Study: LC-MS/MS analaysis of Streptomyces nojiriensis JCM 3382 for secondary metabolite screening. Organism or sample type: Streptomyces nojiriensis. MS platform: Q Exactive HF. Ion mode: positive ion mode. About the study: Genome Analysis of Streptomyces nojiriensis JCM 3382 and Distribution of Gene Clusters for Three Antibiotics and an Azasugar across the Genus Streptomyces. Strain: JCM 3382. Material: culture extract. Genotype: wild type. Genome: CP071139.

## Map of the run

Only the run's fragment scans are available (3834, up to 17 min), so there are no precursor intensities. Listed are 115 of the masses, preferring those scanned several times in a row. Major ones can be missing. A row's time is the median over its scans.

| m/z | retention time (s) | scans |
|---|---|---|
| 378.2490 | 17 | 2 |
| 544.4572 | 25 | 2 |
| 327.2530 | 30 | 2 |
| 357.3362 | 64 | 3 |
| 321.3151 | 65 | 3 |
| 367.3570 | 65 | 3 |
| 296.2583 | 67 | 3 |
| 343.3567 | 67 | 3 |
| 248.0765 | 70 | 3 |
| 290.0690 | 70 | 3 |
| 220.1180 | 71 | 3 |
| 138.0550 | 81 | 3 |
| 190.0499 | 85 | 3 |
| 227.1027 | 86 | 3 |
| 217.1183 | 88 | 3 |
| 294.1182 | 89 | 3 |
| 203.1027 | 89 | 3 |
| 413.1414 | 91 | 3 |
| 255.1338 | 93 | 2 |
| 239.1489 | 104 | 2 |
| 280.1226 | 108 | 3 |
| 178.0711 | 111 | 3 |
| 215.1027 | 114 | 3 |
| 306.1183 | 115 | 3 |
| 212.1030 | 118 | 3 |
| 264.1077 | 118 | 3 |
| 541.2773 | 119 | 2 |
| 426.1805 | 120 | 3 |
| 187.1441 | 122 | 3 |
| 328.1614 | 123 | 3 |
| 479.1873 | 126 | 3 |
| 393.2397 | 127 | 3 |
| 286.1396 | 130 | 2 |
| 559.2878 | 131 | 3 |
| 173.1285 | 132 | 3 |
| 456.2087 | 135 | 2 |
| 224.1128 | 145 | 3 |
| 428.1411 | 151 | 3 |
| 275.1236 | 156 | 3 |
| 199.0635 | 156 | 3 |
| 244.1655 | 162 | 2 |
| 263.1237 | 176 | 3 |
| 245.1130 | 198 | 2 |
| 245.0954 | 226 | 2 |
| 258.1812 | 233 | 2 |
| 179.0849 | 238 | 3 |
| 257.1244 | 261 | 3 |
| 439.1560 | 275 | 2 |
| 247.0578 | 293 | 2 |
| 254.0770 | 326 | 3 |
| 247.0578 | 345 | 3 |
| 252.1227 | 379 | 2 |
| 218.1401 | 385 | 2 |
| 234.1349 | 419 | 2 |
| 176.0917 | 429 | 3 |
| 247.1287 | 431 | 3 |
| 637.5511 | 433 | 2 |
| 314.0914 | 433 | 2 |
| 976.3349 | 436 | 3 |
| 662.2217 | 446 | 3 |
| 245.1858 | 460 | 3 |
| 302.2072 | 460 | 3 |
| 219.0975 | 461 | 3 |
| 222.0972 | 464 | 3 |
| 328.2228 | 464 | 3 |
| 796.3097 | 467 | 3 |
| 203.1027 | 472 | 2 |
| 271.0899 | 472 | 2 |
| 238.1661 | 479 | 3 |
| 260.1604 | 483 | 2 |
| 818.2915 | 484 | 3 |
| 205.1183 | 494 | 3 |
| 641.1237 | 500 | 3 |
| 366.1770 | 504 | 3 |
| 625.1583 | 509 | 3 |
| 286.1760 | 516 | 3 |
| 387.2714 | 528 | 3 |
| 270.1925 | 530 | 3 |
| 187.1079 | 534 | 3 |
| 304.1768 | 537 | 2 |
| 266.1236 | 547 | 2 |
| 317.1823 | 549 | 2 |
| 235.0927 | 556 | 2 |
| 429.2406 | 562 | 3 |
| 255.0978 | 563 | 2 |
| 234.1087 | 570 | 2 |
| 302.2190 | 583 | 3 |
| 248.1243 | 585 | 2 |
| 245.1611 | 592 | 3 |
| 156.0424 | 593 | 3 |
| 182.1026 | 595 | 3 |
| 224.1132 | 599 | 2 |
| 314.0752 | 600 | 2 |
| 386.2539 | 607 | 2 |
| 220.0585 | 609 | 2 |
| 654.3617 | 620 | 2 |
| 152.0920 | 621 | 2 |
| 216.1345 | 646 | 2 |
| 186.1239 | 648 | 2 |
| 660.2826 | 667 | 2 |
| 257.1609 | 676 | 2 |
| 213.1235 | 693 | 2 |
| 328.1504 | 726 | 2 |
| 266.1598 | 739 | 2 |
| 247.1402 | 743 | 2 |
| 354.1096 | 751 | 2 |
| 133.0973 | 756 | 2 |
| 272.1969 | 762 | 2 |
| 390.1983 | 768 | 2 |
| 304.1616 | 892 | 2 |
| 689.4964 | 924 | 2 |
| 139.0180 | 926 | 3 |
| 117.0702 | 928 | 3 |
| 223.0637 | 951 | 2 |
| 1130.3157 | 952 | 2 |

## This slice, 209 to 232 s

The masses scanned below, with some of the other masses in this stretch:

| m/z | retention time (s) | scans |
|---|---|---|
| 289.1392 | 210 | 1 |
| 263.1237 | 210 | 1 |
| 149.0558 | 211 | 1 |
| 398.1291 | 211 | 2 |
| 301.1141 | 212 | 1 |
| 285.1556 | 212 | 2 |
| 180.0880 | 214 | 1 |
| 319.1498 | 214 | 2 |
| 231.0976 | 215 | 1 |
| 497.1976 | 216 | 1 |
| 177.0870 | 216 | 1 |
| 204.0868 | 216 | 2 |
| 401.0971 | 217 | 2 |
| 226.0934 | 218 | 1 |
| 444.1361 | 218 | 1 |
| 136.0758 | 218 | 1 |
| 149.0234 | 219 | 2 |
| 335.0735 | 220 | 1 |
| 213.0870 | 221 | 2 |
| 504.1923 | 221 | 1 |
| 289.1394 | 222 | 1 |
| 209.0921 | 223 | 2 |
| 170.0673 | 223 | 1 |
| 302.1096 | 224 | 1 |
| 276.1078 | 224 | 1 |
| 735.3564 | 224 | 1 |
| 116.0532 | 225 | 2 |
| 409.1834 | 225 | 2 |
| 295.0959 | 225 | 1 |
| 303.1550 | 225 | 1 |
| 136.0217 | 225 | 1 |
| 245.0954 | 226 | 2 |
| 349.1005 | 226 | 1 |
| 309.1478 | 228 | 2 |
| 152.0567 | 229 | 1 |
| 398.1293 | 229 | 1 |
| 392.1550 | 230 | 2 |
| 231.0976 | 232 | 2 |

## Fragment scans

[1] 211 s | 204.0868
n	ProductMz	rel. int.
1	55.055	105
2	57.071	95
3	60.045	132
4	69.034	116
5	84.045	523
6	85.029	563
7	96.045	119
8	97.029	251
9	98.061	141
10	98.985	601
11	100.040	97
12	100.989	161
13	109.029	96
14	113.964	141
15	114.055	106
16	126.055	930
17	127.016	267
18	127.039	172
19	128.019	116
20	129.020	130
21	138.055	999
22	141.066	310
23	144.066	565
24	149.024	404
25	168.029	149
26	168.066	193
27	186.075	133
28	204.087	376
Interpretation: The ion is C8H14NO5+.
Candidates, with the chance of each: N-Acetyl-D-Mannosamine, CC(=O)NC(C=O)C(O)C(O)C(O)CO as [M+H-H2O]+, p=0.10; CC1=NC2C(O1)OC(CO)C(O)C2O as [M+H]+, p=0.07; N-acetylglucosamine, CC(=O)NC1C(O)OC(CO)C(O)C1O as [M+H-H2O]+, p=0.06; C=C(O)NC1C(O)OC(CO)C(O)C1O as [M+H-H2O]+, p=0.03; not listed, p=0.74
Peaks: 55.055 = C4H7+; 57.071 = C4H9+; 60.045 = C2H6NO+; 69.034 = C4H5O+; 84.045 = C4H6NO+; 85.029 = C4H5O2+; 96.045 = C5H6NO+; 97.029 = C5H5O2+; 98.061 = C5H8NO+; 100.040 = C4H6NO2+; 109.029 = C6H5O2+; 114.055 = C5H8NO2+; 126.055 = C6H8NO2+; 127.039 = C6H7O3+; 138.055 = C7H8NO2+; 144.066 = C6H10NO3+; 168.066 = C8H10NO3+; 204.087 = C8H14NO5+ (precursor)

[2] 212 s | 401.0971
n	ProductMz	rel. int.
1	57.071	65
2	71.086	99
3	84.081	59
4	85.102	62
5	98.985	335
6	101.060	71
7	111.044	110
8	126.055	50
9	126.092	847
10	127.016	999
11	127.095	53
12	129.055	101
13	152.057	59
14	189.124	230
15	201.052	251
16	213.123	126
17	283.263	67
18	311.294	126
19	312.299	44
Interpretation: Fragments with one fitting formula: 129.055 C6H9O3+, 126.092 C7H12NO+, 111.044 C6H7O2+, 101.060 C5H9O2+, 85.102 C6H13+.

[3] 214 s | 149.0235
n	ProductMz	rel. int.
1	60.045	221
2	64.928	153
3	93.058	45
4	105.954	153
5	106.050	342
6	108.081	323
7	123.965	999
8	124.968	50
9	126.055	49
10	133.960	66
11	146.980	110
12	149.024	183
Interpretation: Tentative composition C8H5O3+. Possibly formed in the source. Much of the strong signal is not assigned to this ion.

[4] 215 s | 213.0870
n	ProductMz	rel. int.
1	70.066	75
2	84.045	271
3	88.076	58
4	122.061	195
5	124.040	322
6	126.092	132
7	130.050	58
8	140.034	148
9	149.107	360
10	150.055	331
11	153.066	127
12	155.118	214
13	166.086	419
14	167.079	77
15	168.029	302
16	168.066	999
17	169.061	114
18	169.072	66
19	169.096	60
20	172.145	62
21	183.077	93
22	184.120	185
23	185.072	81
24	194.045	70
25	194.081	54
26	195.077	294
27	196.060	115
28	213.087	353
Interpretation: The ion is C9H13N2O4+.
Peaks: 70.066 = C4H8N+; 84.045 = C4H6NO+; 88.076 = C4H10NO+; 122.061 = C7H8NO+; 124.040 = C6H6NO2+; 126.092 = C7H12NO+; 130.050 = C5H8NO3+; 140.034 = C6H6NO3+; 150.055 = C8H8NO2+; 153.066 = C7H9N2O2+; 168.029 = C7H6NO4+; 168.066 = C8H10NO3+; 169.061 = C7H9N2O3+; 183.077 = C8H11N2O3+; 195.077 = C9H11N2O3+; 196.060 = C9H10NO4+; 213.087 = C9H13N2O4+ (precursor)

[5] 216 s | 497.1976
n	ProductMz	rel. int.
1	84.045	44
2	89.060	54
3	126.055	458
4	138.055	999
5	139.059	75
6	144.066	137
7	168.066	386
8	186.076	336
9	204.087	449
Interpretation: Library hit: (NAG)(NAM)-None; C19H32N2O13; [M+H]+; CC(=O)NC1C(OC2C(CO)OC(O)C(NC(C)=O)C2OC(C)C(=O)O)OC(CO)C(O)C1O.
Peaks: 84.045 = C4H6NO+; 126.055 = C6H8NO2+; 138.055 = C7H8NO2+; 144.066 = C6H10NO3+; 168.066 = C8H10NO3+; 186.076 = C8H12NO4+; 204.087 = C8H14NO5+ HexNAc oxonium

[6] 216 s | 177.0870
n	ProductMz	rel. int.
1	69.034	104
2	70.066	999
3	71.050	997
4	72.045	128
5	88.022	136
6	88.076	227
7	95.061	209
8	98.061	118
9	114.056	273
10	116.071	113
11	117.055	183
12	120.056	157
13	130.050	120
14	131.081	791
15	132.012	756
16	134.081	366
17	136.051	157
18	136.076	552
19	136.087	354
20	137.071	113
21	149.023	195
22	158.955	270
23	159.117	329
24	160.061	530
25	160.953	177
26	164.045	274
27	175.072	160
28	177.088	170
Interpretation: The ion is C6H13N2O4+.
Peaks: 69.034 = C4H5O+; 70.066 = C4H8N+; 71.050 = C4H7O+; 72.045 = C3H6NO+; 88.076 = C4H10NO+; 95.061 = C5H7N2+; 98.061 = C5H8NO+; 114.056 = C5H8NO2+; 116.071 = C5H10NO2+; 117.055 = C5H9O3+; 130.050 = C5H8NO3+; 131.081 = C5H11N2O2+; 134.081 = C5H12NO3+; 160.061 = C6H10NO4+; 177.088 = C6H13N2O4+ (precursor)

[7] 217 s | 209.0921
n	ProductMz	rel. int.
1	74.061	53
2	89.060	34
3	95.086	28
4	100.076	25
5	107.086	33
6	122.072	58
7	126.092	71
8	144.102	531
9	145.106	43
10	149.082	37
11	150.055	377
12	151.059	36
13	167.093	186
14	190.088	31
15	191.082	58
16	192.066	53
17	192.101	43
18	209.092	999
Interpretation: Ion C10H13N2O3+, likely [M+H]+ of C10H12N2O3; structure open.

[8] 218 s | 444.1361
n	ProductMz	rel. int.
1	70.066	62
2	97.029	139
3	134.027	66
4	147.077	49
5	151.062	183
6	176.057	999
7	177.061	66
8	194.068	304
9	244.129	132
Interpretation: Fragments with one fitting formula: 151.062 C6H7N4O+, 97.029 C5H5O2+. Formula candidates: C16H22N5O10+ 0.36.

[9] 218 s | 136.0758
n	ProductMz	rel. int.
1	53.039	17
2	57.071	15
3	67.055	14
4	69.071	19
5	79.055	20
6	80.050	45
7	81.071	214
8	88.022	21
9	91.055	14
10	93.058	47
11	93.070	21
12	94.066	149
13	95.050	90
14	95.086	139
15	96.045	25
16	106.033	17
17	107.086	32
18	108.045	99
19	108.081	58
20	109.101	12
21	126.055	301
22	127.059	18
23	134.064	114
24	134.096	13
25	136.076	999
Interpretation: The ion is C8H10NO+.
Peaks: 53.039 = C4H5+; 67.055 = C5H7+; 69.071 = C5H9+; 79.055 = C6H7+; 80.050 = C5H6N+; 81.071 = C6H9+; 91.055 = C7H7+; 93.058 = C6H7N+•; 93.070 = C7H9+; 94.066 = C6H8N+; 95.050 = C6H7O+; 96.045 = C5H6NO+; 108.045 = C6H6NO+; 108.081 = C7H10N+; 136.076 = C8H10NO+ (precursor)

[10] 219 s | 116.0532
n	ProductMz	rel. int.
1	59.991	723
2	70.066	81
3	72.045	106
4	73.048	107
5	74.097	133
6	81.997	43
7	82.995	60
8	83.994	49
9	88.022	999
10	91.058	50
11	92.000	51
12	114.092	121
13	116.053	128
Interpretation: Ion C5H10NS+, likely [M+H]+ of C5H9NS; structure open.
Candidates for C5H9NS [M+H]+, with the chance of each: Butyl isothiocyanate, CCCCN=C=S, p=0.29; butyl thiocyanate, CCCCSC#N, p=0.07; 2-isothiocyanatobutane, CCC(C)N=C=S, p=0.05; not listed, p=0.59
Peaks: 59.991 = CH2NS+; 70.066 = C4H8N+; 88.022 = C3H6NS+; 116.053 = C5H10NS+ (precursor)

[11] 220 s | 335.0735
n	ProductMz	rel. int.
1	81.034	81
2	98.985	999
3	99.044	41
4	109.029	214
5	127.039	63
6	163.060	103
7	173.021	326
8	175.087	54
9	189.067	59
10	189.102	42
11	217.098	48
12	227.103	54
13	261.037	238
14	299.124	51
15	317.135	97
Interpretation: Ion C9H20O11P+, likely [M+H]+ of C9H19O11P; structure open. Likely class: Glycerophospholipids.
Candidates for C9H19O11P [M+H]+, with the chance of each: Glycerylphosphoinositol, O=P(O)(OCC(O)CO)OC1C(O)C(O)C(O)C(O)C1O, p=0.21; O=P(O)(OCC(O)CO)OC1OC(CO)C(O)C(O)C1O, p=0.04; O=P(O)(OC(CO)CO)OC1C(O)C(O)C(O)C(O)C1O (in silico), p=0.03; not listed, p=0.72
Peaks: 81.034 = C5H5O+; 98.985 = H4O4P+; 99.044 = C5H7O2+; 109.029 = C6H5O2+; 127.039 = C6H7O3+; 163.060 = C6H11O5+; 173.021 = C3H10O6P+; 261.037 = C6H14O9P+

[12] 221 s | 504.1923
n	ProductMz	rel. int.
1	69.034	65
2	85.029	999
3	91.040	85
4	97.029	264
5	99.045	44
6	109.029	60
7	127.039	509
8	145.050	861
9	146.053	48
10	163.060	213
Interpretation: Ion C18H34NO15+, likely [M+NH4]+ of C18H30O15; structure open. Likely class: Organooxygen compounds.
Peaks: 69.034 = C4H5O+; 85.029 = C4H5O2+; 91.040 = C3H7O3+; 97.029 = C5H5O2+; 99.045 = C5H7O2+; 109.029 = C6H5O2+; 127.039 = C6H7O3+; 145.050 = C6H9O4+; 163.060 = C6H11O5+

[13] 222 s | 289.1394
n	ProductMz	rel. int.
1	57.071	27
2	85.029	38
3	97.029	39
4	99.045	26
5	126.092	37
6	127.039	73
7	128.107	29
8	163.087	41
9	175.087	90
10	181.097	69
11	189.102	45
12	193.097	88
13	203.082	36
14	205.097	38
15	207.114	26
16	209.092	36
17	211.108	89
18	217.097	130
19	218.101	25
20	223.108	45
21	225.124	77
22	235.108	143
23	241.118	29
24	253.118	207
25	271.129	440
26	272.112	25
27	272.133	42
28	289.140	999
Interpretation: Ion C12H21N2O6+, likely [M+H]+ of C12H20N2O6; structure open. Likely class: Diazines.
Candidates for C12H20N2O6 [M+H]+, with the chance of each: 4-[6-(2,3,4-trihydroxybutyl)pyrazin-2-yl]butane-1,2,3-triol, OCC(O)C(O)Cc1cncc(CC(O)C(O)CO)n1, p=0.13; 1-[5-(3,4-dihydroxybutyl)pyrazin-2-yl]butane-1,2,3,4-tetrol, OCC(O)CCc1cnc(C(O)C(O)C(O)CO)cn1, p=0.09; 4-[5-(2,3,4-trihydroxybutyl)pyrazin-2-yl]butane-1,2,3-triol, OCC(O)C(O)Cc1cnc(CC(O)C(O)CO)cn1 (in silico), p=0.06; 1-[5-(4,4-dihydroxybutyl)pyrazin-2-yl]butane-1,2,3,4-tetrol, OCC(O)C(O)C(O)c1cnc(CCCC(O)O)cn1, p=0.03; not listed, p=0.69
Peaks: 57.071 = C4H9+; 85.029 = C4H5O2+; 97.029 = C5H5O2+; 99.045 = C5H7O2+; 126.092 = C7H12NO+; 127.039 = C6H7O3+; 128.107 = C7H14NO+; 163.087 = C9H11N2O+; 175.087 = C10H11N2O+; 181.097 = C9H13N2O2+; 189.102 = C11H13N2O+; 193.097 = C10H13N2O2+; 203.082 = C11H11N2O2+; 205.097 = C11H13N2O2+; 207.114 = C11H15N2O2+; 209.092 = C10H13N2O3+; 211.108 = C10H15N2O3+; 217.097 = C12H13N2O2+; 223.108 = C11H15N2O3+; 225.124 = C11H17N2O3+; 235.108 = C12H15N2O3+; 253.118 = C12H17N2O4+; 271.129 = C12H19N2O5+; 289.140 = C12H21N2O6+ (precursor)

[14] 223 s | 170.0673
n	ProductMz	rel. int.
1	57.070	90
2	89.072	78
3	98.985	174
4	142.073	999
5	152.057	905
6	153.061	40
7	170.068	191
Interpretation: Ion C5H8N5O2+, likely [M+H]+ of C5H7N5O2; structure open.
Peaks: 152.057 = C5H6N5O+; 170.068 = C5H8N5O2+ (precursor)

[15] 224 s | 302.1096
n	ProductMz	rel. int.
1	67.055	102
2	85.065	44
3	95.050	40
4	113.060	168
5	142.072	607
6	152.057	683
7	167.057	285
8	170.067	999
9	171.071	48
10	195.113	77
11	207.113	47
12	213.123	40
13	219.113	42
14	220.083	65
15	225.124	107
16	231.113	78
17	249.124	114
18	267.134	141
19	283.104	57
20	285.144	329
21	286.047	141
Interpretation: Losses from the precursor: C5H8O4 to 170.067. Fragments with one fitting formula: 167.057 C6H7N4O2+, 113.060 C6H9O2+. Formula candidates: C10H16N5O6+ 0.31.

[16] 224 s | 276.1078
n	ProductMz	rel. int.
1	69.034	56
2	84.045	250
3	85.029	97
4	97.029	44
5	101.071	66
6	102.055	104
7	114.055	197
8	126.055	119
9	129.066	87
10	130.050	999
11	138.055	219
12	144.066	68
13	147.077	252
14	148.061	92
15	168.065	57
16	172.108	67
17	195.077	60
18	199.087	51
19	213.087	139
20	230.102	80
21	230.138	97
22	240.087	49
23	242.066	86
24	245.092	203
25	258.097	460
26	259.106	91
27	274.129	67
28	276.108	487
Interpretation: The ion is C11H18NO7+.
Peaks: 69.034 = C4H5O+; 84.045 = C4H6NO+; 85.029 = C4H5O2+; 97.029 = C5H5O2+; 102.055 = C4H8NO2+; 114.055 = C5H8NO2+; 126.055 = C6H8NO2+; 130.050 = C5H8NO3+; 138.055 = C7H8NO2+; 144.066 = C6H10NO3+; 148.061 = C5H10NO4+; 168.065 = C8H10NO3+; 240.087 = C11H14NO5+; 242.066 = C10H12NO6+; 258.097 = C11H16NO6+; 276.108 = C11H18NO7+ (precursor)

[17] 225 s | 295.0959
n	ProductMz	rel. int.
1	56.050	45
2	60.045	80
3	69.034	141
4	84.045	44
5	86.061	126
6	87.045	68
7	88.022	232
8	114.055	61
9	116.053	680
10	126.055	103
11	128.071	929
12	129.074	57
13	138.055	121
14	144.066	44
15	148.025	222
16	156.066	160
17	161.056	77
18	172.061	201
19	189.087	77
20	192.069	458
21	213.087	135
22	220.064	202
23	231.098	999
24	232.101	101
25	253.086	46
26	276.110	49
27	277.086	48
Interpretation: Ion C10H19N2O6S+, likely [M+H]+ of C10H18N2O6S; structure open.
Peaks: 56.050 = C3H6N+; 60.045 = C2H6NO+; 69.034 = C4H5O+; 84.045 = C4H6NO+; 86.061 = C4H8NO+; 87.045 = C4H7O2+; 88.022 = C3H6NS+; 114.055 = C5H8NO2+; 116.053 = C5H10NS+; 126.055 = C6H8NO2+; 128.071 = C6H10NO2+; 138.055 = C7H8NO2+; 144.066 = C6H10NO3+; 148.025 = C4H6NO5+; 156.066 = C7H10NO3+; 161.056 = C5H9N2O4+; 172.061 = C7H10NO4+; 189.087 = C7H13N2O4+; 192.069 = C7H14NO3S+; 213.087 = C9H13N2O4+; 220.064 = C8H14NO4S+; 231.098 = C9H15N2O5+; 253.086 = C8H17N2O5S+; 277.086 = C10H17N2O5S+

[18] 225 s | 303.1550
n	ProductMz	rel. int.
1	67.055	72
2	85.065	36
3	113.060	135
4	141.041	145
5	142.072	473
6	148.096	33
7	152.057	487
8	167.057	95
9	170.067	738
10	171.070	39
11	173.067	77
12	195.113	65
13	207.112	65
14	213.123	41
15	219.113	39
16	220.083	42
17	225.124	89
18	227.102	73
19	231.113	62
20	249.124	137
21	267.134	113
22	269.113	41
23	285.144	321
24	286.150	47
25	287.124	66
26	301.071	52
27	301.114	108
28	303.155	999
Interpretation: Tentative composition C13H23N2O6+. This spectrum alone may not be enough to confirm it.

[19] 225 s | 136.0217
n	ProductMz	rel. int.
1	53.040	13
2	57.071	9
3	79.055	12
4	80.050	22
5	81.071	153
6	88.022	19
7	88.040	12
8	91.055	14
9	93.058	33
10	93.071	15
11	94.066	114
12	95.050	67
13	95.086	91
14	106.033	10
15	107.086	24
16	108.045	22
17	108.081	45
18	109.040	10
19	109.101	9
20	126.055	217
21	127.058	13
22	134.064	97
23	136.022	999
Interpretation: Tentative composition C7H6NS+. This spectrum alone may not be enough to confirm it.

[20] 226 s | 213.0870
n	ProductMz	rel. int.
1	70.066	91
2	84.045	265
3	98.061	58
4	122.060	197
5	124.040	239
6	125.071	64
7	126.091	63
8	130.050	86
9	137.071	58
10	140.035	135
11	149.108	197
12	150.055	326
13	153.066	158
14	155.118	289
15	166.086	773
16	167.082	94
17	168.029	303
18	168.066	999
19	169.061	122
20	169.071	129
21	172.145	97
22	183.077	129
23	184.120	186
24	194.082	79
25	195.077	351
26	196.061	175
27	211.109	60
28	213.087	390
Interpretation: The ion is C9H13N2O4+.
Peaks: 70.066 = C4H8N+; 84.045 = C4H6NO+; 98.061 = C5H8NO+; 122.060 = C7H8NO+; 124.040 = C6H6NO2+; 125.071 = C6H9N2O+; 126.091 = C7H12NO+; 130.050 = C5H8NO3+; 137.071 = C7H9N2O+; 140.035 = C6H6NO3+; 150.055 = C8H8NO2+; 153.066 = C7H9N2O2+; 167.082 = C8H11N2O2+; 168.029 = C7H6NO4+; 168.066 = C8H10NO3+; 169.061 = C7H9N2O3+; 183.077 = C8H11N2O3+; 195.077 = C9H11N2O3+; 196.061 = C9H10NO4+; 213.087 = C9H13N2O4+ (precursor)

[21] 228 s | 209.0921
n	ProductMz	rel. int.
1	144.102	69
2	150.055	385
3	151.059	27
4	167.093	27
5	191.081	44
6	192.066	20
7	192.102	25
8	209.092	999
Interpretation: The ion is C10H13N2O3+.
Peaks: 150.055 = C8H8NO2+; 191.081 = C10H11N2O2+; 192.066 = C10H10NO3+; 209.092 = C10H13N2O3+ (precursor)

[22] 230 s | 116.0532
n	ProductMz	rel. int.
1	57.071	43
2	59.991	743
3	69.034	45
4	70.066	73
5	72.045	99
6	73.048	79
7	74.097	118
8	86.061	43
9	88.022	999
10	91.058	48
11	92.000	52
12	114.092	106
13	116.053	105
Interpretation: The ion is C5H10NS+. Possibly formed in the source.
Peaks: 57.071 = C4H9+; 59.991 = CH2NS+; 70.066 = C4H8N+; 88.022 = C3H6NS+; 116.053 = C5H10NS+ (precursor)

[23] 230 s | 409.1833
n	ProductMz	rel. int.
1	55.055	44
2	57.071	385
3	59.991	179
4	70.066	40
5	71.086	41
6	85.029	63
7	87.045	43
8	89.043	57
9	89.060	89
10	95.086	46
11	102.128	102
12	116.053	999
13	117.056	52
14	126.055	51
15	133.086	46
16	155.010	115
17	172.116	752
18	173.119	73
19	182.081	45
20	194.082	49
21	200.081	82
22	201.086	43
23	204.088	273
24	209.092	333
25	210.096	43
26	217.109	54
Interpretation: Tentative composition C19H30NaO8+. This spectrum alone may not be enough to confirm it. Much of the strong signal is not assigned to this ion.

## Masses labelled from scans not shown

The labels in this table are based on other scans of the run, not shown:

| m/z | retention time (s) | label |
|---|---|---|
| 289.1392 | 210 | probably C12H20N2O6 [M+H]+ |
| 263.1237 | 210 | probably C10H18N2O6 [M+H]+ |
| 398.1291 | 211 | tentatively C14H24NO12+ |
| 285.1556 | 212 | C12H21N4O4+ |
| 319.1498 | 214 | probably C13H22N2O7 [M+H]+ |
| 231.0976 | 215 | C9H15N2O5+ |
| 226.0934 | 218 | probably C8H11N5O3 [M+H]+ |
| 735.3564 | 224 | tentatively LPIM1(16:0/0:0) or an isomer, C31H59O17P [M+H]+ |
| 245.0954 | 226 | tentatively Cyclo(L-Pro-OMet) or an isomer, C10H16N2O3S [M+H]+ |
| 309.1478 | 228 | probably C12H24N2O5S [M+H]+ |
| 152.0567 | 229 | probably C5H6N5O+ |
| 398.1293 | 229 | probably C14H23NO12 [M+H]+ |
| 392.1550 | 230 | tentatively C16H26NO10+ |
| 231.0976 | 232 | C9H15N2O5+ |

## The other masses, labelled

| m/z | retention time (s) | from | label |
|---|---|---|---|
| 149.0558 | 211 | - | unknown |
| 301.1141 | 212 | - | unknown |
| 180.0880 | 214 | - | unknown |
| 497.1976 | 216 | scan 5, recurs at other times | putatively (NAG)(NAM)-None, C19H32N2O13 [M+H]+ (perhaps background, or a peak's tail) |
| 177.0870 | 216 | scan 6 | C6H13N2O4+ |
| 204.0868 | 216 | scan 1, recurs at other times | C8H14NO5+ (perhaps background, or a peak's tail) |
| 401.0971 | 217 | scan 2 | unknown |
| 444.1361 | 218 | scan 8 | unknown |
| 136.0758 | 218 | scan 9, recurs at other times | C8H10NO+ (perhaps background, or a peak's tail) |
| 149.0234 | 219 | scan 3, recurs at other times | tentatively C8H5O3+ (the spectrum may be mixed) (perhaps background, or a peak's tail) |
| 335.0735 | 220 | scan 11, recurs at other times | probably C9H19O11P [M+H]+ (perhaps background, or a peak's tail) |
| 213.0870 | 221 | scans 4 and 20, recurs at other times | C9H13N2O4+ (perhaps background, or a peak's tail) |
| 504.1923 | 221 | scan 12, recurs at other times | probably C18H30O15 [M+NH4]+ (perhaps background, or a peak's tail) |
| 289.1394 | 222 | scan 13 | probably C12H20N2O6 [M+H]+ |
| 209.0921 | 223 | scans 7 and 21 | probably C10H12N2O3 [M+H]+ |
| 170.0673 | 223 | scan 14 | probably C5H7N5O2 [M+H]+ |
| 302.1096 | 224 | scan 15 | unknown |
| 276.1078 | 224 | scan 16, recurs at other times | C11H18NO7+ (perhaps background, or a peak's tail) |
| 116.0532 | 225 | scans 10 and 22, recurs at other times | probably C5H9NS [M+H]+ (perhaps background, or a peak's tail) |
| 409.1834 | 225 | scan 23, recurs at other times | tentatively C19H30NaO8+ (the spectrum may be mixed) (perhaps background, or a peak's tail) |
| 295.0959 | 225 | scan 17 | probably C10H18N2O6S [M+H]+ |
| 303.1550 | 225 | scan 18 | tentatively C13H23N2O6+ |
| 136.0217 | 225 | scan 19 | tentatively C7H6NS+ |
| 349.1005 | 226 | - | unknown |